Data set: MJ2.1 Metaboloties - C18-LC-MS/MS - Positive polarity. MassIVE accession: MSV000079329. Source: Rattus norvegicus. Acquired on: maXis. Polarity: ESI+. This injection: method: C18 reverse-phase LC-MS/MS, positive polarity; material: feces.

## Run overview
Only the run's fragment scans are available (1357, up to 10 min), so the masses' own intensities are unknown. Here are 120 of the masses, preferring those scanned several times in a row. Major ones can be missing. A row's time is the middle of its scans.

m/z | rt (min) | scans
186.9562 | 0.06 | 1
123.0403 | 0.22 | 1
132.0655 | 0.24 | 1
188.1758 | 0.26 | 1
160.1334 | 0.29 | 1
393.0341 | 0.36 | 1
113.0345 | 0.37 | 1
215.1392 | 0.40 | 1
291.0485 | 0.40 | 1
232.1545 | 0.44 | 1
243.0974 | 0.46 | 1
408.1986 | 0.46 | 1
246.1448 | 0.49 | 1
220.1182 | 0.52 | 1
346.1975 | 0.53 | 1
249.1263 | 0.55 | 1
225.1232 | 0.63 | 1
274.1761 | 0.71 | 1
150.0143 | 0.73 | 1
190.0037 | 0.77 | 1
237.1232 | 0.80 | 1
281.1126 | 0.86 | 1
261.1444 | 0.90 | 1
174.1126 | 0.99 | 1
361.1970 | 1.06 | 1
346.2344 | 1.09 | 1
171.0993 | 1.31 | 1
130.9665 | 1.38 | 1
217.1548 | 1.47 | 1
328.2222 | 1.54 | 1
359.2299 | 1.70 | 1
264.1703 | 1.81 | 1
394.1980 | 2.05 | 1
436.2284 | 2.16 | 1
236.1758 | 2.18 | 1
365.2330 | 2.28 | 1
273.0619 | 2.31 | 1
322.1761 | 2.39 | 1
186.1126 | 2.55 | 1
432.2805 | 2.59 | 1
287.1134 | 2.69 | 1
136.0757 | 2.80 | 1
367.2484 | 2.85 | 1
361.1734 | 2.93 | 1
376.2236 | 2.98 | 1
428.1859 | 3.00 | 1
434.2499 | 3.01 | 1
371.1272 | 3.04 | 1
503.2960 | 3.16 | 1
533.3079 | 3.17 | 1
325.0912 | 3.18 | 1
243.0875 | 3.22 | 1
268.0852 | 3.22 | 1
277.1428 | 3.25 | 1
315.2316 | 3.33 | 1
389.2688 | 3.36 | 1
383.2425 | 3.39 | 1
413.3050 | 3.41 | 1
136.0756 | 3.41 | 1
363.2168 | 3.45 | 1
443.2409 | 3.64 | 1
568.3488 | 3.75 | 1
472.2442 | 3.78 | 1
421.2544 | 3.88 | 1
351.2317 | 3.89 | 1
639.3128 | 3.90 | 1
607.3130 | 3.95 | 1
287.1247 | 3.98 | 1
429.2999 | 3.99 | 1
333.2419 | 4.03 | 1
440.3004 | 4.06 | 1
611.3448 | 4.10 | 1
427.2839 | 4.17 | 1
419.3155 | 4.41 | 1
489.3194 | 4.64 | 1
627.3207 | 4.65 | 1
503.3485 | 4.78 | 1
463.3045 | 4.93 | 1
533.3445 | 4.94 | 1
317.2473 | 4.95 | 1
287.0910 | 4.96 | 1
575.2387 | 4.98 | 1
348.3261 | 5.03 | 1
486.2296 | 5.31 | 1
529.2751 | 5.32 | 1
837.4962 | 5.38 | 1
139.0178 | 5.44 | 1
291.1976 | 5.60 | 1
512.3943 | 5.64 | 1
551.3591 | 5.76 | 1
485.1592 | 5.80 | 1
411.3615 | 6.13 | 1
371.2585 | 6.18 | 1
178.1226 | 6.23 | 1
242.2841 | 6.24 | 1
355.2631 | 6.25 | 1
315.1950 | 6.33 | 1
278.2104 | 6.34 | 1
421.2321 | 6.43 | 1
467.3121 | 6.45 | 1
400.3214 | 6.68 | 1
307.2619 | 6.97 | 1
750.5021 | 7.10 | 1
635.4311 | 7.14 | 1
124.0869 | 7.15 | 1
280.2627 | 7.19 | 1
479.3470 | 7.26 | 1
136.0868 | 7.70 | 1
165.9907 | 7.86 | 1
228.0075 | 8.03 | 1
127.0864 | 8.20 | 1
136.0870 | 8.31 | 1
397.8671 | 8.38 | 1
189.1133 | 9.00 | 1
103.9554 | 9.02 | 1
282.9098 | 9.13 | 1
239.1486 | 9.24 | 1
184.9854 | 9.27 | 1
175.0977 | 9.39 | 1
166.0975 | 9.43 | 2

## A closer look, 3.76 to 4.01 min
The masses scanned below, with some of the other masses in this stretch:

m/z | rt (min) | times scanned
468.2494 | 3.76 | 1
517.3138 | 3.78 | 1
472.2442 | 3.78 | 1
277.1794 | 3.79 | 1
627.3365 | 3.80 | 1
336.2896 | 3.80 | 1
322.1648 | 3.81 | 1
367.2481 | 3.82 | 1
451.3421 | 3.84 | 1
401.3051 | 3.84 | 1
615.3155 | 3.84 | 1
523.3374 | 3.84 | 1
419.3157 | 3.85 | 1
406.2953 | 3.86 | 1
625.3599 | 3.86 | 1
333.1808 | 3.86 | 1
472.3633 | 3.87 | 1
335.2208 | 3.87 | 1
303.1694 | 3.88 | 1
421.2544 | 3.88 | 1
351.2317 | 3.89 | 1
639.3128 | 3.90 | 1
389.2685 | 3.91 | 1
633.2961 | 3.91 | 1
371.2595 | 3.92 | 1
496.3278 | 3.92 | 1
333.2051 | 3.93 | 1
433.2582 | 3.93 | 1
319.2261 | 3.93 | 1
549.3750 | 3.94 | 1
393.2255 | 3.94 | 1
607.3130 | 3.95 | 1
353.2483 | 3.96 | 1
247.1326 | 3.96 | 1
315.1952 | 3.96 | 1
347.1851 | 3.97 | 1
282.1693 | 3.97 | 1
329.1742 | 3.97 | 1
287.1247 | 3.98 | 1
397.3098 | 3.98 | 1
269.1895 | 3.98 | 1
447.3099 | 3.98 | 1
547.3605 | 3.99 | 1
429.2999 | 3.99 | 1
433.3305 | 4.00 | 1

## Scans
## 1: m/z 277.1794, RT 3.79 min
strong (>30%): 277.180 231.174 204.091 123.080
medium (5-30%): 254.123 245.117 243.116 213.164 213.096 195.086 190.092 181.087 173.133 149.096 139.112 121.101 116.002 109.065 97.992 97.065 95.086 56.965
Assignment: The ion is C17H25O3+. (p = 0.99).
Candidates for C17H24O3 [M+H]+, with the chance of each:
32% 13-Keto-8(14)-Podocarpen-18-oic acid, CC1(C(=O)O)CCCC2(C)C3CCC(=O)C=C3CCC12
3% CC1(C(=O)O)CCCC2(C)C3CCC(=O)CC3=CCC12 (in silico)
3% CC12CCCC(C=O)(CO)C1CCC1=CC(=O)CCC12 (in silico)
62% not listed
Fragment ions:
95.086 = C7H11+ (loss of C10H14O3)
97.065 = C6H9O+ (loss of C11H16O2)
109.065 = C7H9O+ (loss of C10H16O2)
121.101 = C9H13+ (loss of C8H12O3)
123.080 = C8H11O+ (loss of C9H14O2)
139.112 = C9H15O+ (loss of C8H10O2)
149.096 = C10H13O+ (loss of C7H12O2)
173.133 = C13H17+ (loss of C4H8O3)
213.164 = C16H21+ (loss of CH2O2 + H2O)
231.174 = C16H23O+ (loss of CH2O2)
277.180 = precursor

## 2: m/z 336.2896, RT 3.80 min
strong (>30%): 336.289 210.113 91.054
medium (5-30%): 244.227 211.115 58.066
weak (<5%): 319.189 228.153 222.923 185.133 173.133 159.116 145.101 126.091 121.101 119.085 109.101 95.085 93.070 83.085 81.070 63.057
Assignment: Likely formula C21H38NO2 ([M]+, ion C21H38NO2+). (p = 0.93). Likely class: Benzene and substituted derivatives.
Candidates for C21H38NO2 [M]+, with the chance of each:
21% C[N+](C)(CCCCCCCCCCC(O)CO)Cc1ccccc1 (in silico)
79% not listed
Fragment ions:
58.066 = C3H8N+
81.070 = C6H9+
83.085 = C6H11+
91.054 = C7H7+
93.070 = C7H9+
95.085 = C7H11+
109.101 = C8H13+
119.085 = C9H11+
121.101 = C9H13+
126.091 = C7H12NO+
145.101 = C11H13+
173.133 = C13H17+
244.227 = C14H30NO2+ (loss of C7H8)
336.289 = precursor

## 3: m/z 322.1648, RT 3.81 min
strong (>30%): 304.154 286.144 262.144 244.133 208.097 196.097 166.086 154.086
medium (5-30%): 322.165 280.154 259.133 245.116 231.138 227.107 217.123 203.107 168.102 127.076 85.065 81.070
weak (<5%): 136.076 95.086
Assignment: Likely formula C17H23NO5 ([M+H]+, ion C17H24NO5+). (p = 0.72).
Fragment ions:
81.070 = C6H9+
85.065 = C5H9O+
95.086 = C7H11+
127.076 = C7H11O2+ (loss of C10H13NO3)
136.076 = C8H10NO+ (loss of C9H14O4)
154.086 = C8H12NO2+ (loss of C9H12O3)
166.086 = C9H12NO2+ (loss of C8H12O3)
168.102 = C9H14NO2+ (loss of C8H10O3)
196.097 = C10H14NO3+ (loss of C7H10O2)
203.107 = C13H15O2+ (loss of C4H9NO3)
208.097 = C11H14NO3+ (loss of C6H10O2)
217.123 = C14H17O2+ (loss of C3H7NO3)
227.107 = C15H15O2+
231.138 = C15H19O2+ (loss of C2H5NO3)
244.133 = C15H18NO2+ (loss of C2H6O3)
259.133 = C16H19O3+ (loss of CH5NO2)
262.144 = C15H20NO3+ (loss of C2H4O2)
280.154 = C15H22NO4+ (loss of C2H2O)
286.144 = C17H20NO3+ (loss of 2 H2O)
304.154 = C17H22NO4+ (loss of H2O)
322.165 = precursor

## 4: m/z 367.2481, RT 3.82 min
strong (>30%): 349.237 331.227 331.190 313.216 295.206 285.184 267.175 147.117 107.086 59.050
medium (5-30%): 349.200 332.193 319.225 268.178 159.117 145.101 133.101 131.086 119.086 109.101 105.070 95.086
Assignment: The ion is C21H35O5+. (p = 1.00).
Fragment ions:
59.050 = C3H7O+
95.086 = C7H11+
105.070 = C8H9+
107.086 = C8H11+
109.101 = C8H13+
119.086 = C9H11+
131.086 = C10H11+
133.101 = C10H13+
145.101 = C11H13+
147.117 = C11H15+
159.117 = C12H15+
267.175 = C19H23O+
285.184 = C19H25O2+
295.206 = C21H27O+
313.216 = C21H29O2+ (loss of 3 H2O)
331.227 = C21H31O3+ (loss of 2 H2O)
349.237 = C21H33O4+ (loss of H2O)

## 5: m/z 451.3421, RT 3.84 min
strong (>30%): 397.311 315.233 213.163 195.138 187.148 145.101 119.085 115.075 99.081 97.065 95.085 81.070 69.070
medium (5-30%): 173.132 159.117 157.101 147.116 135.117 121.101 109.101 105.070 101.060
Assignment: The ion is C27H47O5+. (p = 0.95).
Fragment ions:
69.070 = C5H9+
81.070 = C6H9+
95.085 = C7H11+
97.065 = C6H9O+
99.081 = C6H11O+
101.060 = C5H9O2+
105.070 = C8H9+
109.101 = C8H13+
115.075 = C6H11O2+
119.085 = C9H11+
121.101 = C9H13+
135.117 = C10H15+
145.101 = C11H13+
147.116 = C11H15+
157.101 = C12H13+
159.117 = C12H15+
173.132 = C13H17+
187.148 = C14H19+
195.138 = C12H19O2+
213.163 = C16H21+
397.311 = C27H41O2+ (loss of 3 H2O)

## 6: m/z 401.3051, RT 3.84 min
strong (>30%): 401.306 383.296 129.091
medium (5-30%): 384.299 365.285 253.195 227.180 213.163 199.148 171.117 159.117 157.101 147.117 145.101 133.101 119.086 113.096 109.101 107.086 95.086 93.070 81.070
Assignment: The ion is C26H41O3+. (p = 1.00). Likely class: Steroids and steroid derivatives.
Fragment ions:
81.070 = C6H9+
93.070 = C7H9+
95.086 = C7H11+
107.086 = C8H11+
109.101 = C8H13+
113.096 = C7H13O+
119.086 = C9H11+
129.091 = C7H13O2+
133.101 = C10H13+
145.101 = C11H13+
147.117 = C11H15+
157.101 = C12H13+
159.117 = C12H15+
171.117 = C13H15+
199.148 = C15H19+
213.163 = C16H21+ (loss of C10H20O3)
227.180 = C17H23+ (loss of C9H18O3)
253.195 = C19H25+ (loss of C7H16O3)
365.285 = C26H37O+ (loss of 2 H2O)
383.296 = C26H39O2+ (loss of H2O)
401.306 = precursor

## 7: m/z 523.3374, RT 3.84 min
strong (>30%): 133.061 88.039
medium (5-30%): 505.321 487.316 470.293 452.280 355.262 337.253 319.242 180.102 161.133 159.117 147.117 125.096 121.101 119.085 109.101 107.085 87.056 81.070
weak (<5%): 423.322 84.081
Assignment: Likely formula C28H46N2O7 ([M+H]+, ion C28H47N2O7+). (p = 0.95). Likely class: Steroids and steroid derivatives.
Fragment ions:
81.070 = C6H9+
84.081 = C5H10N+
87.056 = C3H7N2O+
88.039 = C3H6NO2+
107.085 = C8H11+
109.101 = C8H13+
119.085 = C9H11+
121.101 = C9H13+
125.096 = C8H13O+
133.061 = C4H9N2O3+
147.117 = C11H15+
159.117 = C12H15+
161.133 = C12H17+
180.102 = C10H14NO2+
355.262 = C24H35O2+ (loss of C4H12N2O5)
423.322 = C24H43N2O4+ (loss of C4H4O3)
452.280 = C28H38NO4+
487.316 = C28H43N2O5+ (loss of 2 H2O)

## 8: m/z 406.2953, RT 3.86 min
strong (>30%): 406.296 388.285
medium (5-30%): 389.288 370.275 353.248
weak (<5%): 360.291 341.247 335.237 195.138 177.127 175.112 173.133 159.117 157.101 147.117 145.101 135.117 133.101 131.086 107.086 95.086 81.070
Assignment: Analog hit: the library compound | COC(=O)CCC(C)C1CCC2C3CC(=O)C4CC(O)CCC4(C)C3CCC12C | [M+H]+ | delta +0.9952 | +N -CH. (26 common, 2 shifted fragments) Ion C24H40NO4+, neutral C24H39NO4. The formula is firmer than the structure.
Fragment ions:
81.070 = C6H9+
95.086 = C7H11+
107.086 = C8H11+
131.086 = C10H11+
133.101 = C10H13+
135.117 = C10H15+
145.101 = C11H13+
147.117 = C11H15+
157.101 = C12H13+
159.117 = C12H15+
173.133 = C13H17+
175.112 = C12H15O+
177.127 = C12H17O+
370.275 = C24H36NO2+ (loss of 2 H2O)
388.285 = C24H38NO3+ (loss of H2O)
406.296 = precursor

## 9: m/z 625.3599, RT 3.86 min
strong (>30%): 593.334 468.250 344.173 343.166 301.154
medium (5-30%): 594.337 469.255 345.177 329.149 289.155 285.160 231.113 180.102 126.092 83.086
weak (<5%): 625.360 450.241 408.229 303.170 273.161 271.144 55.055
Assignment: Likely formula C34H48N4O7 ([M+H]+, ion C34H49N4O7+). (p = 0.98). Likely class: Tetrapyrroles and derivatives.
Fragment ions:
83.086 = C6H11+
126.092 = C7H12NO+
180.102 = C10H14NO2+
231.113 = C13H15N2O2+
285.160 = C17H21N2O2+
289.155 = C16H21N2O3+
301.154 = C17H21N2O3+
329.149 = C18H21N2O4+
343.166 = C19H23N2O4+
344.173 = C19H24N2O4+•
408.229 = C24H30N3O3+
468.250 = C26H34N3O5+ (loss of C8H15NO2)
593.334 = C33H45N4O6+ (loss of CH4O)
625.360 = precursor

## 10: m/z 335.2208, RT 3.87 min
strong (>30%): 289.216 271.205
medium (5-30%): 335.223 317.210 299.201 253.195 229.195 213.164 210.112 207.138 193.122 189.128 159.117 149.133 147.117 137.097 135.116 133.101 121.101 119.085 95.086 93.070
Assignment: Likely formula C20H30O4 ([M+H]+, ion C20H31O4+). (p = 0.94).
Candidates for C20H30O4 [M+H]+, with the chance of each:
17% Agathic acid, C=C1CCC2C(C)(C(=O)O)CCCC2(C)C1CCC(C)=CC(=O)O
11% C=CC1(C)CC(O)C2(CCC3C(C)(C(=O)O)CCCC3(C)C2=O)C1
7% CC1(C(=O)O)CCCC2(C)C3CCC4CC3(CCC12)CC4C(=O)O
65% not listed
Fragment ions:
93.070 = C7H9+
95.086 = C7H11+
119.085 = C9H11+
121.101 = C9H13+
133.101 = C10H13+
135.116 = C10H15+
137.097 = C9H13O+ (loss of C11H18O3)
147.117 = C11H15+ (loss of C9H16O4)
149.133 = C11H17+ (loss of C9H14O4)
159.117 = C12H15+ (loss of C8H16O4)
189.128 = C13H17O+ (loss of C7H14O3)
193.122 = C12H17O2+ (loss of C8H14O2)
207.138 = C13H19O2+ (loss of C7H12O2)
213.164 = C16H21+ (loss of C4H10O4)
229.195 = C17H25+ (loss of C3H6O4)
253.195 = C19H25+
271.205 = C19H27O+ (loss of CH2O2 + H2O)
289.216 = C19H29O2+ (loss of CH2O2)
299.201 = C20H27O2+ (loss of 2 H2O)
335.223 = precursor

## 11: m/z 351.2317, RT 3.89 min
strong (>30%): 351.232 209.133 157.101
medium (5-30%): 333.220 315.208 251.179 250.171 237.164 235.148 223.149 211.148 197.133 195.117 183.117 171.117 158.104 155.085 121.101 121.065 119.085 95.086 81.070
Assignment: The ion is C24H31O2+. (p = 0.96).
Fragment ions:
81.070 = C6H9+
95.086 = C7H11+
119.085 = C9H11+
121.065 = C8H9O+
121.101 = C9H13+
155.085 = C12H11+ (loss of C12H20O2)
157.101 = C12H13+ (loss of C12H18O2)
171.117 = C13H15+ (loss of C11H16O2)
183.117 = C14H15+ (loss of C10H16O2)
195.117 = C15H15+ (loss of C9H16O2)
197.133 = C15H17+ (loss of C9H14O2)
209.133 = C16H17+ (loss of C8H14O2)
211.148 = C16H19+ (loss of C8H12O2)
223.149 = C17H19+ (loss of C7H12O2)
235.148 = C18H19+ (loss of C6H12O2)
237.164 = C18H21+ (loss of C6H10O2)
251.179 = C19H23+ (loss of C5H8O2)
333.220 = C24H29O+ (loss of H2O)
351.232 = precursor

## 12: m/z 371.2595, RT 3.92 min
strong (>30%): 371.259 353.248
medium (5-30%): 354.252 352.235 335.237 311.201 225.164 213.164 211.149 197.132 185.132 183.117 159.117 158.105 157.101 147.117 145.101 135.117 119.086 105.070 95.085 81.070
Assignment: The ion is C24H35O3+. (p = 1.00). Likely class: Steroids and steroid derivatives. May be an in-source fragment.
Fragment ions:
81.070 = C6H9+
95.085 = C7H11+
105.070 = C8H9+
119.086 = C9H11+
135.117 = C10H15+
145.101 = C11H13+
147.117 = C11H15+
157.101 = C12H13+
159.117 = C12H15+
183.117 = C14H15+ (loss of C10H20O3)
185.132 = C14H17+ (loss of C10H18O3)
197.132 = C15H17+ (loss of C9H18O3)
211.149 = C16H19+ (loss of C8H16O3)
213.164 = C16H21+ (loss of C8H14O3)
225.164 = C17H21+ (loss of C7H14O3)
311.201 = C21H27O2+ (loss of C3H8O)
335.237 = C24H31O+ (loss of 2 H2O)
353.248 = C24H33O2+ (loss of H2O)
371.259 = precursor

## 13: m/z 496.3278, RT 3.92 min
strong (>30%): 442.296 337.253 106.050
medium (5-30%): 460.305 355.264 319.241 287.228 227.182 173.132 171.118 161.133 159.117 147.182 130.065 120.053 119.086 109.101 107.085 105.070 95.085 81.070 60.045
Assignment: [M+H]+ of C27H45NO7; probably Ser-CA, CC(CCC(=O)NC(CO)C(=O)O)C1CCC2C3C(O)CC4CC(O)CCC4(C)C3CC(O)C12C or a near isomer. (p = 0.86).
Fragment ions:
60.045 = C2H6NO+
81.070 = C6H9+
95.085 = C7H11+
105.070 = C8H9+
106.050 = C3H8NO3+
107.085 = C8H11+
109.101 = C8H13+
119.086 = C9H11+
130.065 = C9H8N+
159.117 = C12H15+
161.133 = C12H17+
171.118 = C13H15+
173.132 = C13H17+
319.241 = C24H31+
337.253 = C24H33O+
355.264 = C24H35O2+
442.296 = C27H40NO4+ (loss of 3 H2O)
460.305 = C27H42NO5+ (loss of 2 H2O)

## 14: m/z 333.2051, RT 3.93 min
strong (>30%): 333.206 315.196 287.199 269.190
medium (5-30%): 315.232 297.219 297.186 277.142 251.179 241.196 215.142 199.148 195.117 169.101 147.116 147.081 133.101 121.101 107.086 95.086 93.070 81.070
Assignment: Likely formula C20H28O4 ([M+H]+, ion C20H29O4+). (p = 0.83).
Candidates for C20H28O4 [M+H]+, with the chance of each:
10% CC(C)(O)c1ccc2c(c1)C(O)CC1C(C)(C(=O)O)CCCC21C
90% not listed
Fragment ions:
81.070 = C6H9+
93.070 = C7H9+
95.086 = C7H11+
107.086 = C8H11+
121.101 = C9H13+
133.101 = C10H13+
147.081 = C10H11O+ (loss of C10H18O3)
147.116 = C11H15+ (loss of C9H14O4)
169.101 = C13H13+ (loss of C7H16O4)
199.148 = C15H19+ (loss of C5H10O4)
215.142 = C15H19O+ (loss of C5H10O3)
241.196 = C18H25+ (loss of C2H4O4)
251.179 = C19H23+
269.190 = C19H25O+ (loss of CH2O2 + H2O)
277.142 = C16H21O4+ (loss of C4H8)
287.199 = C19H27O2+ (loss of CH2O2)
297.186 = C20H25O2+ (loss of 2 H2O)
315.196 = C20H27O3+ (loss of H2O)
333.206 = precursor

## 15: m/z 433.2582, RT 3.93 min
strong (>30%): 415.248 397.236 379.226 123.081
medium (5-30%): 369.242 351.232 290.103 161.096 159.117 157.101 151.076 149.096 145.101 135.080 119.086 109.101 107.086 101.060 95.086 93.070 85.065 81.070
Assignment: The ion is C25H37O6+. (p = 1.00).
Candidates for C25H36O6 [M+H]+, with the chance of each:
11% Erinacine E, CC(C)C1=C2C3CC=C4C(O)C5(O)COC6OC(C4C6(O)C5O)C3(C)CCC2(C)CC1
89% not listed
Fragment ions:
81.070 = C6H9+
85.065 = C5H9O+
93.070 = C7H9+
95.086 = C7H11+
101.060 = C5H9O2+
107.086 = C8H11+
109.101 = C8H13+
119.086 = C9H11+
123.081 = C8H11O+
135.080 = C9H11O+
145.101 = C11H13+
149.096 = C10H13O+
151.076 = C9H11O2+
157.101 = C12H13+
159.117 = C12H15+
161.096 = C11H13O+
351.232 = C24H31O2+
369.242 = C24H33O3+ (loss of CH2O2 + H2O)
379.226 = C25H31O3+ (loss of 3 H2O)
397.236 = C25H33O4+ (loss of 2 H2O)
415.248 = C25H35O5+ (loss of H2O)

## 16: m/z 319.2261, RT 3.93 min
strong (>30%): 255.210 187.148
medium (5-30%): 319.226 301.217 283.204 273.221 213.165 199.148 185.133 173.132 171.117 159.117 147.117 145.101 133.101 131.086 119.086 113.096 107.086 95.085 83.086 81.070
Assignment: The ion is C20H31O3+. (p = 1.00).
Candidates, with the chance of each:
6% C=CC(C)(O)CCC1C(=C)CC2OC(=O)C3(C)CCCC1(C)C23 as [M+H]+
4% C=C1CCC2C(C)(C(=O)O)CCCC2(C)C1CCC(=CCO)CO as [M+H-H2O]+
90% not listed
Fragment ions:
81.070 = C6H9+
83.086 = C6H11+
95.085 = C7H11+
107.086 = C8H11+
113.096 = C7H13O+
119.086 = C9H11+
131.086 = C10H11+ (loss of C10H20O3)
133.101 = C10H13+ (loss of C10H18O3)
145.101 = C11H13+ (loss of C9H18O3)
147.117 = C11H15+ (loss of C9H16O3)
159.117 = C12H15+ (loss of C8H16O3)
171.117 = C13H15+ (loss of C7H16O3)
173.132 = C13H17+ (loss of C7H14O3)
185.133 = C14H17+ (loss of C6H14O3)
187.148 = C14H19+ (loss of C6H12O3)
199.148 = C15H19+ (loss of C5H12O3)
213.165 = C16H21+ (loss of C4H10O3)
255.210 = C19H27+ (loss of CH2O2 + H2O)
273.221 = C19H29O+ (loss of CH2O2)
301.217 = C20H29O2+ (loss of H2O)
319.226 = precursor

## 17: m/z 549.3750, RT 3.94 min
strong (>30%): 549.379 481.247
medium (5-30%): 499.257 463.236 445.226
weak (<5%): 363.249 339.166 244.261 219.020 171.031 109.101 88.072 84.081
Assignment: Small ions: 109.101 C8H13+, 84.081 C5H10N+.

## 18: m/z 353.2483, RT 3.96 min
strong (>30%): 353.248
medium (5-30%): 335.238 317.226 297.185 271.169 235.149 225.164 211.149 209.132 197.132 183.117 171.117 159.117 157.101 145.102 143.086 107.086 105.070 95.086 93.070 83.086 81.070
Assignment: The ion is C24H33O2+. May be an in-source fragment. (p = 0.99).
Fragment ions:
81.070 = C6H9+
83.086 = C6H11+
93.070 = C7H9+
95.086 = C7H11+
105.070 = C8H9+
107.086 = C8H11+
143.086 = C11H11+
145.102 = C11H13+
157.101 = C12H13+ (loss of C12H20O2)
159.117 = C12H15+ (loss of C12H18O2)
171.117 = C13H15+ (loss of C11H18O2)
183.117 = C14H15+ (loss of C10H18O2)
197.132 = C15H17+ (loss of C9H16O2)
209.132 = C16H17+ (loss of C8H16O2)
225.164 = C17H21+ (loss of C7H12O2)
235.149 = C18H19+ (loss of C6H14O2)
271.169 = C18H23O2+ (loss of C6H10)
297.185 = C20H25O2+ (loss of C4H8)
317.226 = C24H29+ (loss of 2 H2O)
335.238 = C24H31O+ (loss of H2O)
353.248 = precursor

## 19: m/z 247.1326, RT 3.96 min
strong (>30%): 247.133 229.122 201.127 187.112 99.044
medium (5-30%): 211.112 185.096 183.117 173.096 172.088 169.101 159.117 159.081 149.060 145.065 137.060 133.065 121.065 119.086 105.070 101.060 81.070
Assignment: The ion is C15H19O3+. (p = 1.00).
Fragment ions:
81.070 = C6H9+ (loss of C9H10O3)
99.044 = C5H7O2+ (loss of C10H12O)
101.060 = C5H9O2+ (loss of C10H10O)
105.070 = C8H9+ (loss of C7H10O3)
119.086 = C9H11+ (loss of C6H8O3)
121.065 = C8H9O+ (loss of C7H10O2)
133.065 = C9H9O+ (loss of C6H10O2)
137.060 = C8H9O2+ (loss of C7H10O)
145.065 = C10H9O+ (loss of C5H10O2)
149.060 = C9H9O2+ (loss of C6H10O)
159.081 = C11H11O+ (loss of C4H8O2)
159.117 = C12H15+ (loss of C3H4O3)
169.101 = C13H13+ (loss of C2H6O3)
172.088 = C12H12O+•
173.096 = C12H13O+ (loss of C3H6O2)
183.117 = C14H15+ (loss of CH2O2 + H2O)
185.096 = C13H13O+ (loss of C2H6O2)
187.112 = C13H15O+ (loss of C2H4O2)
201.127 = C14H17O+ (loss of CH2O2)
211.112 = C15H15O+ (loss of 2 H2O)
229.122 = C15H17O2+ (loss of H2O)
247.133 = precursor

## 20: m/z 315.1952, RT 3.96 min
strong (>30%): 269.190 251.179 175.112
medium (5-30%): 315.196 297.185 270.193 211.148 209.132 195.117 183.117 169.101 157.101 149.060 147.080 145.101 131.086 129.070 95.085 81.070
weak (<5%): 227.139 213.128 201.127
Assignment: Appears at about the same time as scan 14, and together they fit one molecule, C20H28O4, as [M+H]+ there and [M+H-H2O]+ here. That would make the ion C20H27O3+.
Fragment ions:
81.070 = C6H9+
95.085 = C7H11+
129.070 = C10H9+ (loss of C10H18O3)
131.086 = C10H11+ (loss of C10H16O3)
145.101 = C11H13+ (loss of C9H14O3)
147.080 = C10H11O+ (loss of C10H16O2)
149.060 = C9H9O2+ (loss of C11H18O)
157.101 = C12H13+ (loss of C8H14O3)
169.101 = C13H13+ (loss of C7H14O3)
175.112 = C12H15O+ (loss of C8H12O2)
183.117 = C14H15+ (loss of C6H12O3)
195.117 = C15H15+ (loss of C5H12O3)
201.127 = C14H17O+ (loss of C6H10O2)
209.132 = C16H17+ (loss of C4H10O3)
211.148 = C16H19+ (loss of C4H8O3)
213.128 = C15H17O+ (loss of C5H10O2)
251.179 = C19H23+ (loss of CH2O2 + H2O)
269.190 = C19H25O+ (loss of CH2O2)
297.185 = C20H25O2+ (loss of H2O)
315.196 = precursor

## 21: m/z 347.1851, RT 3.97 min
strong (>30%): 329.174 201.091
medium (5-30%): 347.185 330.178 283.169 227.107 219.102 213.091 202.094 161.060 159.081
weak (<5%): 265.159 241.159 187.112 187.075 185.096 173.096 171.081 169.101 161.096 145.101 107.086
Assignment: The ion is C20H27O5+. (p = 1.00). Likely class: Prenol lipids.
Fragment ions:
159.081 = C11H11O+ (loss of C9H16O4)
161.060 = C10H9O2+ (loss of C10H18O3)
187.112 = C13H15O+ (loss of C7H12O4)
201.091 = C13H13O2+ (loss of C7H14O3)
213.091 = C14H13O2+ (loss of C6H14O3)
219.102 = C13H15O3+ (loss of C7H12O2)
227.107 = C15H15O2+ (loss of C5H12O3)
265.159 = C19H21O+
283.169 = C19H23O2+ (loss of CH2O2 + H2O)
329.174 = C20H25O4+ (loss of H2O)
347.185 = precursor

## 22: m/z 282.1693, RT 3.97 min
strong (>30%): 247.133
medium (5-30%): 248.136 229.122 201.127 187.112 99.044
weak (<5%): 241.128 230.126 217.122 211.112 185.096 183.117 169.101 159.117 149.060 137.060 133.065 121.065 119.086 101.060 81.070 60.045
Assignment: Likely formula C15H20O4 ([M+NH4]+, ion C15H24NO4+). (p = 0.91).
Fragment ions:
99.044 = C5H7O2+ (loss of C10H17NO2)
187.112 = C13H15O+
201.127 = C14H17O+
229.122 = C15H17O2+ (loss of 2 H2O + NH3)
247.133 = C15H19O3+ (loss of H2O + NH3)

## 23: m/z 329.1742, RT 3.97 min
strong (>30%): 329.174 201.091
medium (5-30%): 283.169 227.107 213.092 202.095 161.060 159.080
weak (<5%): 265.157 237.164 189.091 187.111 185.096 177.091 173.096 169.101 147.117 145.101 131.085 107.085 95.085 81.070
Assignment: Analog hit: 1,4a-dimethyl-9-oxo-7-propan-2-yl-3,4,10,10a-tetrahydro-2H-phenanthrene-1-carboxylic acid | CC(C)c1ccc2c(c1)C(=O)CC1C(C)(C(=O)O)CCCC21C | [M+H]+ | delta +13.9793 | +O -H2. 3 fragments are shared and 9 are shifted. That gives C20H24O4 ([M+H]+). Reads as CH2 oxidized to a carbonyl. The formula is firmer than the structure.
Fragment ions:
107.085 = C8H11+
131.085 = C10H11+ (loss of C10H14O4)
147.117 = C11H15+ (loss of C9H10O4)
161.060 = C10H9O2+ (loss of C10H16O2)
173.096 = C12H13O+ (loss of C8H12O3)
177.091 = C11H13O2+ (loss of C9H12O2)
187.111 = C13H15O+ (loss of C7H10O3)
201.091 = C13H13O2+ (loss of C7H12O2)
213.092 = C14H13O2+ (loss of C6H12O2)
227.107 = C15H15O2+ (loss of C5H10O2)
283.169 = C19H23O2+ (loss of CH2O2)
329.174 = precursor

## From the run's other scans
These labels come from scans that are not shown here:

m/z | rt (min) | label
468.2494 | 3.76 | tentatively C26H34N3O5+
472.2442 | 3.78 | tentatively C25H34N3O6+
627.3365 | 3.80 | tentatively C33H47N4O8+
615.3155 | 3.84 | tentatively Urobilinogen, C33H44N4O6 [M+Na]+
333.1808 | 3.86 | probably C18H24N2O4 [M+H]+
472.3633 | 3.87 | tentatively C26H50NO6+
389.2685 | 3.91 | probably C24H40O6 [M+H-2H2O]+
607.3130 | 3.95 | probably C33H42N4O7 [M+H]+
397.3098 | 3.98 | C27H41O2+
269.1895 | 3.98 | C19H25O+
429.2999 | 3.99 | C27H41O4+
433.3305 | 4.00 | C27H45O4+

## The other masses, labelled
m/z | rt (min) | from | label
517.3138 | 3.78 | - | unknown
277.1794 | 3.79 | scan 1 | C17H25O3+
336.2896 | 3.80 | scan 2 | probably C21H38NO2 [M]+
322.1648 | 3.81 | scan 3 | probably C17H23NO5 [M+H]+
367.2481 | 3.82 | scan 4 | C21H35O5+
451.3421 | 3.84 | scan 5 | C27H47O5+
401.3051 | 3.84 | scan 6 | C26H41O3+
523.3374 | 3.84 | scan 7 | probably C28H46N2O7 [M+H]+
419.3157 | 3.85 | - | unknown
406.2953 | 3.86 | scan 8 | probably C24H39NO4 [M+H]+
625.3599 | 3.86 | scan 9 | probably C34H48N4O7 [M+H]+
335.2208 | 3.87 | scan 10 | probably C20H30O4 [M+H]+
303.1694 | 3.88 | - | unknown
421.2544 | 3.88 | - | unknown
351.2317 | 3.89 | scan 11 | C24H31O2+
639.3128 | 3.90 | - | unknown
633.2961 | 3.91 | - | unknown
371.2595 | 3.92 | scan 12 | C24H35O3+
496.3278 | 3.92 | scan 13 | likely Ser-CA or an isomer, C27H45NO7 [M+H]+
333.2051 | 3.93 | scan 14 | probably C20H28O4 [M+H]+
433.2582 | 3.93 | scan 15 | C25H37O6+
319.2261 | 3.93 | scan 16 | C20H31O3+
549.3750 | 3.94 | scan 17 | unknown
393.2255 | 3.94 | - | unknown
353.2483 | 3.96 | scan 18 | C24H33O2+
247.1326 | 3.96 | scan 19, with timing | probably [M+H-H2O]+ of the molecule that gives 282.1693 (C15H20O4)
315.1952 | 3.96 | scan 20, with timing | probably [M+H-H2O]+ of the molecule that gives 333.2051 (C20H28O4)
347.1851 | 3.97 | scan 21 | C20H27O5+
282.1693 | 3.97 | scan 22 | probably C15H20O4 [M+NH4]+
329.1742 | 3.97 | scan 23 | probably C20H24O4 [M+H]+
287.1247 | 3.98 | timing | probably [M+Na]+ of the molecule that gives 282.1693 (C15H20O4)
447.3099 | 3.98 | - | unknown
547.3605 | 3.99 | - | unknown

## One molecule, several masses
- At 3.93 min, 2 masses probably come from one molecule, C20H28O4: 333.2051 [M+H]+ and 315.1952 [M+H-H2O]+.
- At 3.97 min, 3 masses probably come from one molecule, C15H20O4: 282.1693 [M+NH4]+, 287.1247 [M+Na]+ and 247.1326 [M+H-H2O]+.